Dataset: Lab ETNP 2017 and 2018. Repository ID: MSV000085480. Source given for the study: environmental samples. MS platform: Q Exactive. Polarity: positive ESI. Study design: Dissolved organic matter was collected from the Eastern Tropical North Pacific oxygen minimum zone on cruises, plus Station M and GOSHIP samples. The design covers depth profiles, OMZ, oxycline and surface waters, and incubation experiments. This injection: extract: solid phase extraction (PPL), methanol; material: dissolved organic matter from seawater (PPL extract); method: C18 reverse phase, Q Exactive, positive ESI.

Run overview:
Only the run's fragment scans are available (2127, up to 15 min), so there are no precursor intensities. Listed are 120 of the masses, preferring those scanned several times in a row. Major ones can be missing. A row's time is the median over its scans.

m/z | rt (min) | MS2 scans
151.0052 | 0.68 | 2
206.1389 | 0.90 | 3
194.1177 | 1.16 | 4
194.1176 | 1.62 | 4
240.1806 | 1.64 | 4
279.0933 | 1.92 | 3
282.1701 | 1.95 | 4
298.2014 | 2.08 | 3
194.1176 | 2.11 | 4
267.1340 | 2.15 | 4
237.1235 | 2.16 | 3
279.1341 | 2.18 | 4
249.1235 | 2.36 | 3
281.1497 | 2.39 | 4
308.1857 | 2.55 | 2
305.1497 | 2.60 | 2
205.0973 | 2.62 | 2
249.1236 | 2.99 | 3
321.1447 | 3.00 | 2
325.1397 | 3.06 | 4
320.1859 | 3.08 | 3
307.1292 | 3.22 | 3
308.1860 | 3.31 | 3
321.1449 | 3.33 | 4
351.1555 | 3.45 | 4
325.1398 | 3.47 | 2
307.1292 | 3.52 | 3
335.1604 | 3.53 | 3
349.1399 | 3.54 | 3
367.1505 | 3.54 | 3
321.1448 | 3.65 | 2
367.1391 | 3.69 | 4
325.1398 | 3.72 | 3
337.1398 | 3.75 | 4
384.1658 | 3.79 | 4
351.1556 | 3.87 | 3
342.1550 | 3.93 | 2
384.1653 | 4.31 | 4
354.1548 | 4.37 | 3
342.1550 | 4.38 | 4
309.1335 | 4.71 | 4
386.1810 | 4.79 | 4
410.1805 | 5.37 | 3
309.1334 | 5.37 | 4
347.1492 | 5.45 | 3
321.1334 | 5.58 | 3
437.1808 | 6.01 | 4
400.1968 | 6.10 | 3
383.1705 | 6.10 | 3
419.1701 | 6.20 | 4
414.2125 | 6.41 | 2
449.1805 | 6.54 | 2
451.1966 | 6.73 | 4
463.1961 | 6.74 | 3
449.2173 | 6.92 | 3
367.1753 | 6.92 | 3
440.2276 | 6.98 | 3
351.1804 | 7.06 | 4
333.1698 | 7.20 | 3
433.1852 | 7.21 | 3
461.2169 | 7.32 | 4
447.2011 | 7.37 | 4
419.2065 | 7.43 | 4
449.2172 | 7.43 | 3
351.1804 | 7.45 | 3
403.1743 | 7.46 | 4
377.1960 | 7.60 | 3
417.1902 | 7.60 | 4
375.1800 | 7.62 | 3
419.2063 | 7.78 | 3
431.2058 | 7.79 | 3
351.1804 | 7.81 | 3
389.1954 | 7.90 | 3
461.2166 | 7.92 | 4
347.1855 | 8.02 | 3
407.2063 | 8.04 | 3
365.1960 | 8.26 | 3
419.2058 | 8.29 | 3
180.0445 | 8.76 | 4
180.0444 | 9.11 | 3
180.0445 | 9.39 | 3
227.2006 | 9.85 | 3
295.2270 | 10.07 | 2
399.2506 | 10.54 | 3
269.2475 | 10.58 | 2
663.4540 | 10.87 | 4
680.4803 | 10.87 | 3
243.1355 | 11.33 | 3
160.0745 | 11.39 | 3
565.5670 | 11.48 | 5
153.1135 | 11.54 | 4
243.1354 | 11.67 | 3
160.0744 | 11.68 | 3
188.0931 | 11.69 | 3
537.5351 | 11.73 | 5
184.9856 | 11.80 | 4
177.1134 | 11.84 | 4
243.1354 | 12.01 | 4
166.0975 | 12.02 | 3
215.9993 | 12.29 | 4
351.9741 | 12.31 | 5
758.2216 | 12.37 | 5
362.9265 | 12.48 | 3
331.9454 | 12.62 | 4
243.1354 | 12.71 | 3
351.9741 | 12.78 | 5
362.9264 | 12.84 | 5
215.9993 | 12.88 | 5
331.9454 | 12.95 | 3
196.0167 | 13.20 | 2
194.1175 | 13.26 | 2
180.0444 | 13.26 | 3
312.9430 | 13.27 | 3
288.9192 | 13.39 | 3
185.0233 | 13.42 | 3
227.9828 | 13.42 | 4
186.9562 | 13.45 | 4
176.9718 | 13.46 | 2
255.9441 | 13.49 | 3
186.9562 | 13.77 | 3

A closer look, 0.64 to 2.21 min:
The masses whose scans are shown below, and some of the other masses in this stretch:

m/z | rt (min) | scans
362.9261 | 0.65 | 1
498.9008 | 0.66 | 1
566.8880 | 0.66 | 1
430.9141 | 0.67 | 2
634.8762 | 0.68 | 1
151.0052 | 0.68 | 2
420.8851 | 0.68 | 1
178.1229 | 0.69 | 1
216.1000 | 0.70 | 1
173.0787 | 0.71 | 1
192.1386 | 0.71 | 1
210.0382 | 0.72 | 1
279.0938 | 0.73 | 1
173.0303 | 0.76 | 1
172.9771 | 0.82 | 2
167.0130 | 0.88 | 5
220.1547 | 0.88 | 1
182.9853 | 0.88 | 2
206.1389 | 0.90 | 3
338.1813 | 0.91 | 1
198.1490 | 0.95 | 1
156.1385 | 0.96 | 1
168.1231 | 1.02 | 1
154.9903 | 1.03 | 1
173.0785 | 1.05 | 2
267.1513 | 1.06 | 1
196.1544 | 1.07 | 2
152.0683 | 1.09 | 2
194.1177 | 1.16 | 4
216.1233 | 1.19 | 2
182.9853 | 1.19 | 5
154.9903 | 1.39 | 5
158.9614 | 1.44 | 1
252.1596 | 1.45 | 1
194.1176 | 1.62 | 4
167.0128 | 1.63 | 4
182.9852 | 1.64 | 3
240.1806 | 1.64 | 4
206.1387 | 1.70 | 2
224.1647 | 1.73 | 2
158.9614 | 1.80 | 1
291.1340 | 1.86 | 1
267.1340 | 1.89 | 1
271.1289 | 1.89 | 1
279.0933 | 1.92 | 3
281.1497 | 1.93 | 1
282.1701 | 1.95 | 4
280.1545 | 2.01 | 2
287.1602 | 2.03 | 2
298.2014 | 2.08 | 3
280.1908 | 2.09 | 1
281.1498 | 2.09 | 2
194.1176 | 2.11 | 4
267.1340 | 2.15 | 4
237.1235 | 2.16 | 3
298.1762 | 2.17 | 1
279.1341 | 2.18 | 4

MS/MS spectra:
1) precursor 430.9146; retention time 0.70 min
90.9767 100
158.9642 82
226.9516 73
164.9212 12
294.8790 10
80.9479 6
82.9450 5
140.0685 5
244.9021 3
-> Likely salt cluster ion. Estimated probability 0.84.

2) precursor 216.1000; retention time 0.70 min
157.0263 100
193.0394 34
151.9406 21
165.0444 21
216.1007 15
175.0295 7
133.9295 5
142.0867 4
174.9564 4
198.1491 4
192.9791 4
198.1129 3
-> Ion formula C11H15NNaO2+; adduct and structure open. This ion alone may not settle the call. Estimated probability 0.98.
Peak formulas, by exact mass:
- 216.1007 C11H15NNaO2+ precursor
- 157.0263 C8H6NaO2+

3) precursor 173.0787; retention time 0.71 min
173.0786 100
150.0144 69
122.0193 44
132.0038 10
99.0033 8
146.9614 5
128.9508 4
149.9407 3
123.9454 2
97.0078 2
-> Tentative composition C6H14NaO4+. This ion alone may not settle the call. Some main peaks are unassigned, so the spectrum may be mixed.

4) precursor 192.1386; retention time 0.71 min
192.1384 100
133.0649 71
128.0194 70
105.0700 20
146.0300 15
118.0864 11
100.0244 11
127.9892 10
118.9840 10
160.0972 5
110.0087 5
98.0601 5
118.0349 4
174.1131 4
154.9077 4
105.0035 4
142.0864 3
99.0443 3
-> Ion formula C12H18NO+; adduct and structure open.

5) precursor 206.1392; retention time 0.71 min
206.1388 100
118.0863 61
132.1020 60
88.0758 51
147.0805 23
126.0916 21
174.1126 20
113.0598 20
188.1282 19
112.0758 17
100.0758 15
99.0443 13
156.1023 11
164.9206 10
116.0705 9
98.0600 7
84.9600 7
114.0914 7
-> Likely formula C9H19NO4 ([M+H]+, ion C9H20NO4+). Estimated probability 0.73.
Peak formulas, by exact mass:
- 206.1388 C9H20NO4+ precursor
- 188.1282 C9H18NO3+
- 174.1126 C8H16NO3+
- 156.1023 C8H14NO2+
- 132.1020 C6H14NO2+
- 126.0916 C7H12NO+
- 118.0863 C5H12NO2+
- 116.0705 C5H10NO2+
- 114.0914 C6H12NO+
- 113.0598 C6H9O2+
- 112.0758 C6H10NO+
- 100.0758 C5H10NO+
- 99.0443 C5H7O2+
- 98.0600 C5H8NO+
- 88.0758 C4H10NO+

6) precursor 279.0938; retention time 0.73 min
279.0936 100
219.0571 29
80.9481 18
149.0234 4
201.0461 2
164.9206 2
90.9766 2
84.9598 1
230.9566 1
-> Tentative composition C18H16OP+. This scan alone may not settle the call.

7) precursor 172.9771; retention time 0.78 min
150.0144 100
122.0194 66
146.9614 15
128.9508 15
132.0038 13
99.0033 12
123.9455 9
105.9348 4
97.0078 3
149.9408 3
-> Likely inorganic or metal-containing ion. Estimated probability 0.80.

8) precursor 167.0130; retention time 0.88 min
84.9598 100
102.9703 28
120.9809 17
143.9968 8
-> Likely inorganic or metal-containing ion. Estimated probability 0.80.

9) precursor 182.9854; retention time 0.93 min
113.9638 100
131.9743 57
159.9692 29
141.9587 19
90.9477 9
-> Likely inorganic or metal-containing ion. Estimated probability 0.80.

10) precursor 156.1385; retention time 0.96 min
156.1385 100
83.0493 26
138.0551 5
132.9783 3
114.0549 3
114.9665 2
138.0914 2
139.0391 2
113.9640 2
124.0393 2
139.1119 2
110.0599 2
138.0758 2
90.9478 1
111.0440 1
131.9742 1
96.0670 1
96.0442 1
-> Ion formula C9H18NO+; adduct and structure open. Estimated probability 0.94.
Peak formulas, by exact mass:
- 156.1385 C9H18NO+ precursor
- 139.1119 C9H15O+
- 83.0493 C5H7O+

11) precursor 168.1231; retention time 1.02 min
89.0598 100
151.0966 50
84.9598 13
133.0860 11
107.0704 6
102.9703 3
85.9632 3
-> Likely Triethylene glycol, OCCOCCOCCO (C6H14O4, [M+NH4]+). Estimated probability 0.81.
Peak formulas, by exact mass:
- 151.0966 C6H15O4+
- 133.0860 C6H13O3+
- 107.0704 C4H11O3+ (piece *OCCOCCO)
- 89.0598 C4H9O2+ (piece *CCOCCO)
Candidates for C6H14O4 [M+NH4]+, with the chance of each:
- 0.81 Triethylene glycol, OCCOCCOCCO
- 0.19 something else

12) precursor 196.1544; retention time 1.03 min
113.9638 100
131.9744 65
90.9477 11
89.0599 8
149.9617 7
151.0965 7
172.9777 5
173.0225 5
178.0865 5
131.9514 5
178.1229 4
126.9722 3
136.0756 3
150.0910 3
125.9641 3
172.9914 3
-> Likely inorganic or metal-containing ion. This scan alone may not settle the call. Estimated probability 0.78.

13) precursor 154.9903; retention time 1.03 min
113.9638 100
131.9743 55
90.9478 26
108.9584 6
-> Likely iron adduct ion: FeC4H7N2O+. Estimated probability 0.92.

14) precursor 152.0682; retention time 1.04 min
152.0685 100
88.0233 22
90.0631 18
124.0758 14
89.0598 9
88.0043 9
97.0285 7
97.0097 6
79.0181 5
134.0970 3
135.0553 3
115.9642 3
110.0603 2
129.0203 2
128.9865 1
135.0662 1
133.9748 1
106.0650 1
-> Ion formula C6H11NNaO2+; adduct and structure open. This ion alone may not settle the call.

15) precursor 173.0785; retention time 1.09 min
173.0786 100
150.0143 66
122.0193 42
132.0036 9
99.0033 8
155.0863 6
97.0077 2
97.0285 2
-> Appears at about the same time as scan 11, and together they fit one molecule, C6H14O4, as [M+NH4]+ there and [M+Na]+ here. So this ion is probably C6H14NaO4+.

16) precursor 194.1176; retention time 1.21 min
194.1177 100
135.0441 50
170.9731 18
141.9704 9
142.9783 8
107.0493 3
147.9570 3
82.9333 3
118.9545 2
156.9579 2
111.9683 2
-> Ion formula C11H16NO2+; adduct and structure open. This scan alone may not settle the call. Estimated probability 0.96.
Peak formulas, by exact mass:
- 194.1177 C11H16NO2+ precursor
- 135.0441 C8H7O2+
- 107.0493 C7H7O+

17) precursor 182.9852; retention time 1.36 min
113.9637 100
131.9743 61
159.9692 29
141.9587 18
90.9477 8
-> Likely inorganic or metal-containing ion. Estimated probability 0.80.

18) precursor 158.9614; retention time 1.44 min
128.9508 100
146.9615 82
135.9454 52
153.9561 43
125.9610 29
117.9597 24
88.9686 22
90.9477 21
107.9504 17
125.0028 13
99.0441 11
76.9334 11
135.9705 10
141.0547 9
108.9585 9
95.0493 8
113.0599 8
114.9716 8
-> Likely salt cluster ion. Estimated probability 0.80.

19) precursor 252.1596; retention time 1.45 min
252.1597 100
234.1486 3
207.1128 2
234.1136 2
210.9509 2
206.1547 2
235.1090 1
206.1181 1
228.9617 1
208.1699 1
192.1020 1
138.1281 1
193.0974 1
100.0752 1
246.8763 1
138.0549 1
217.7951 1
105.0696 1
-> Ion formula C14H22NO3+; adduct and structure open.

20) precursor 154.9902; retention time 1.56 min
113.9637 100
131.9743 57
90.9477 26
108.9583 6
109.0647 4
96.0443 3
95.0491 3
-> Likely iron adduct ion: FeC4H7N2O+. Estimated probability 0.92.

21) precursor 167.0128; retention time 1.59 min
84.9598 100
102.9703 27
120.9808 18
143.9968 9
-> Likely inorganic or metal-containing ion. Estimated probability 0.80.

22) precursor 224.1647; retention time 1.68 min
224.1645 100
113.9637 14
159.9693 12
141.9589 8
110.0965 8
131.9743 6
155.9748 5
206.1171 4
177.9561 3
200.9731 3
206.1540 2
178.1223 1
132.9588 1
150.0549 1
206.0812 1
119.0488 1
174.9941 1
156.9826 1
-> Tentative composition C13H22NO2+. May be an in-source fragment.

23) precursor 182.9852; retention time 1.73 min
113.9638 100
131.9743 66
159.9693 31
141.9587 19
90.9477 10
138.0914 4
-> Likely inorganic or metal-containing ion. Estimated probability 0.80.

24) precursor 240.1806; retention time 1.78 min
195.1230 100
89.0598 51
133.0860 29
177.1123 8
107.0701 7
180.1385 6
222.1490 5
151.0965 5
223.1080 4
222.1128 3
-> Likely 3,6,9,12-Tetraoxatetradecan-1-ol, CCOCCOCCOCCOCCO (C10H22O5, [M+NH4]+). Estimated probability 0.71. Class: Organooxygen compounds.
Peak formulas, by exact mass:
- 195.1230 C8H19O5+
- 177.1123 C8H17O4+
- 151.0965 C6H15O4+ (piece *OCCOCCOCCO)
- 107.0701 C4H11O3+ (piece *OCCOCCO)
- 89.0598 C4H9O2+
Candidates for C10H22O5 [M+NH4]+, with the chance of each:
- 0.71 3,6,9,12-Tetraoxatetradecan-1-ol, CCOCCOCCOCCOCCO
- 0.29 something else

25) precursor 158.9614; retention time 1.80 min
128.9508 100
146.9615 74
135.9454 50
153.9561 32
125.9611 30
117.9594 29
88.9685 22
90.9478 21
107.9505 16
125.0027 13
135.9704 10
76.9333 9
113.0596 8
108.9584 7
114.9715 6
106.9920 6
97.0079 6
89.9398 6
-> Likely salt cluster ion. Estimated probability 0.80.

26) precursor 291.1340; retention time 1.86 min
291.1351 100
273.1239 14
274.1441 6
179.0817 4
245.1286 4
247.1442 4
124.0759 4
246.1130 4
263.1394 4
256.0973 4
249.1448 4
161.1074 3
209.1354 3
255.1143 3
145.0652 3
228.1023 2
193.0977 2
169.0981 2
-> Likely formula C15H18N2O4 ([M+H]+, ion C15H19N2O4+). Estimated probability 0.71.
Peak formulas, by exact mass:
- 291.1351 C15H19N2O4+ precursor
- 273.1239 C15H17N2O3+
- 263.1394 C14H19N2O3+
- 256.0973 C15H14NO3+
- 247.1442 C14H19N2O2+
- 246.1130 C14H16NO3+
- 245.1286 C14H17N2O2+
- 228.1023 C14H14NO2+
- 193.0977 C10H13N2O2+
- 179.0817 C9H11N2O2+
- 169.0981 C8H13N2O2+
- 161.1074 C10H13N2+
- 145.0652 C10H9O+
- 124.0759 C7H10NO+

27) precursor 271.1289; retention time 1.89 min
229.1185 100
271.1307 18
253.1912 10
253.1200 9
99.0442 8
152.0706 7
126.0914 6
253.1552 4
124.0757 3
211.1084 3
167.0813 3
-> Ion formula C12H19N2O5+; adduct and structure open. Estimated probability 0.99.
Peak formulas, by exact mass:
- 271.1307 C12H19N2O5+ precursor
- 229.1185 C10H17N2O4+
- 152.0706 C8H10NO2+
- 126.0914 C7H12NO+
- 99.0442 C5H7O2+

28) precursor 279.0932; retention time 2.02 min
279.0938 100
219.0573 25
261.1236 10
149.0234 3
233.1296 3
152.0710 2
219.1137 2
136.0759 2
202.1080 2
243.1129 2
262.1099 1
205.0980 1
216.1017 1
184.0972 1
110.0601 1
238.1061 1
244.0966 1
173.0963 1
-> Tentative composition C18H16OP+.

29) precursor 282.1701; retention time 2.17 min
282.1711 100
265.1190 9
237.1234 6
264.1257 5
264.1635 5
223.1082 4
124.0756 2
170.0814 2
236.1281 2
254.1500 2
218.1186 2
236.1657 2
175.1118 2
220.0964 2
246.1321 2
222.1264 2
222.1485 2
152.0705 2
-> Ion formula C15H24NO4+; adduct and structure open. Estimated probability 0.98.
Peak formulas, by exact mass:
- 282.1711 C15H24NO4+ precursor
- 236.1281 C13H18NO3+
- 222.1485 C13H20NO2+
- 220.0964 C12H14NO3+
- 218.1186 C13H16NO2+
- 175.1118 C12H15O+
- 170.0814 C8H12NO3+
- 152.0705 C8H10NO2+
- 124.0756 C7H10NO+
Candidates for C15H23NO4 [M+H]+, with the chance of each:
- 0.06 ethyl 4-[bis(2-hydroxypropyl)amino]benzoate, CCOC(=O)c1ccc(N(CC(C)O)CC(C)O)cc1
- 0.05 Myxofacycline C, CC(C)CCCCC(=O)c1cc(CCCC(=O)O)no1
- 0.04 CC(CCC(=O)O)CCN1C(=O)C2CC(C)CC2C1=O
- 0.85 something else

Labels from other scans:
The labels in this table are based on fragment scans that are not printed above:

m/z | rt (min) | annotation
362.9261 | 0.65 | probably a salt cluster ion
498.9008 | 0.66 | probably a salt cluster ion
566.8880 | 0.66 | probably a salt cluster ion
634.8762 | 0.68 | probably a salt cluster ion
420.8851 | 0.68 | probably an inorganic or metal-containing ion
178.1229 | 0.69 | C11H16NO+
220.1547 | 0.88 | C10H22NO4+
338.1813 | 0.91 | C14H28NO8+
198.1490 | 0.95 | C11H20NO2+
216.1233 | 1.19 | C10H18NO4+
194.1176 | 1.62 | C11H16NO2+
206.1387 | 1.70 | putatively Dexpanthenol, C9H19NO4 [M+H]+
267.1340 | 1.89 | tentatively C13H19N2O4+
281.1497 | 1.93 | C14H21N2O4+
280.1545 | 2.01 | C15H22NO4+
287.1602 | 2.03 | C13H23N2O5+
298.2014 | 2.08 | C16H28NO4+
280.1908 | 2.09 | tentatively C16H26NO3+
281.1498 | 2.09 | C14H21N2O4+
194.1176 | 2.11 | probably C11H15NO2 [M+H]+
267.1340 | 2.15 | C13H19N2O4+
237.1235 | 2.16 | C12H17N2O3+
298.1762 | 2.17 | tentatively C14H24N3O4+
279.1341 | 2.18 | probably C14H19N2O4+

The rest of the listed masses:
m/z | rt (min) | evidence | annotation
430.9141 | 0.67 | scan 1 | probably a salt cluster ion
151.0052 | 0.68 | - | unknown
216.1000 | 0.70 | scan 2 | probably C11H15NNaO2+
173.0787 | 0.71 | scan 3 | tentatively C6H14NaO4+ (the spectrum may be mixed)
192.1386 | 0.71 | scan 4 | probably C12H18NO+
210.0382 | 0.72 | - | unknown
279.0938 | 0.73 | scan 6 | tentatively C18H16OP+
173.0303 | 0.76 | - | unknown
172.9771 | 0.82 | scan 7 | probably an inorganic or metal-containing ion
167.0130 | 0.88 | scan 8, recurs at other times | probably an inorganic or metal-containing ion (perhaps background, or a peak's tail)
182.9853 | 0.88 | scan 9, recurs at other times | probably an inorganic or metal-containing ion (perhaps background, or a peak's tail)
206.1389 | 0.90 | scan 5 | probably C9H19NO4 [M+H]+
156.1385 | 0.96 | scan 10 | C9H18NO+
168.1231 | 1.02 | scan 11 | likely Triethylene glycol, C6H14O4 [M+NH4]+, usually a lab contaminant
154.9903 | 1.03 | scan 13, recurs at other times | probably an iron adduct ion (perhaps background, or a peak's tail)
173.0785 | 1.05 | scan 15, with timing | probably [M+Na]+ of the molecule that gives 168.1231 (likely Triethylene glycol), usually a lab contaminant
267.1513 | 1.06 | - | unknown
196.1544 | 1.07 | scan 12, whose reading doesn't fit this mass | unknown
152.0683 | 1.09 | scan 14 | probably C6H11NNaO2+
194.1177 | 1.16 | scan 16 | probably C11H16NO2+
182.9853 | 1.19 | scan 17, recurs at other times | probably an inorganic or metal-containing ion (perhaps background, or a peak's tail)
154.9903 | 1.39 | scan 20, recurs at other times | probably an iron adduct ion (perhaps background, or a peak's tail)
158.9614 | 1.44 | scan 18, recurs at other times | probably a salt cluster ion (perhaps background, or a peak's tail)
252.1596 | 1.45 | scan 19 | probably C14H22NO3+
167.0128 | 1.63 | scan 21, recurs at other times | probably an inorganic or metal-containing ion (perhaps background, or a peak's tail)
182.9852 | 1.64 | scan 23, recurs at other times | probably an inorganic or metal-containing ion (perhaps background, or a peak's tail)
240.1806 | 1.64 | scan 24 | likely 3,6,9,12-Tetraoxatetradecan-1-ol, C10H22O5 [M+NH4]+, usually a lab contaminant
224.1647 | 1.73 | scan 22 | tentatively C13H22NO2+
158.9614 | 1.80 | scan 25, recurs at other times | probably a salt cluster ion (perhaps background, or a peak's tail)
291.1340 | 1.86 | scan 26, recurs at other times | probably C15H18N2O4 [M+H]+ (perhaps background, or a peak's tail)
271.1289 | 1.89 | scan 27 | C12H19N2O5+
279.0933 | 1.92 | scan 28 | tentatively C18H16OP+
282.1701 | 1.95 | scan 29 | C15H24NO4+

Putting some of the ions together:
- At 1.02 min, 2 masses probably come from one molecule, likely Triethylene glycol (C6H14O4), usually a lab contaminant: 168.1231 [M+NH4]+ and 173.0785 [M+Na]+.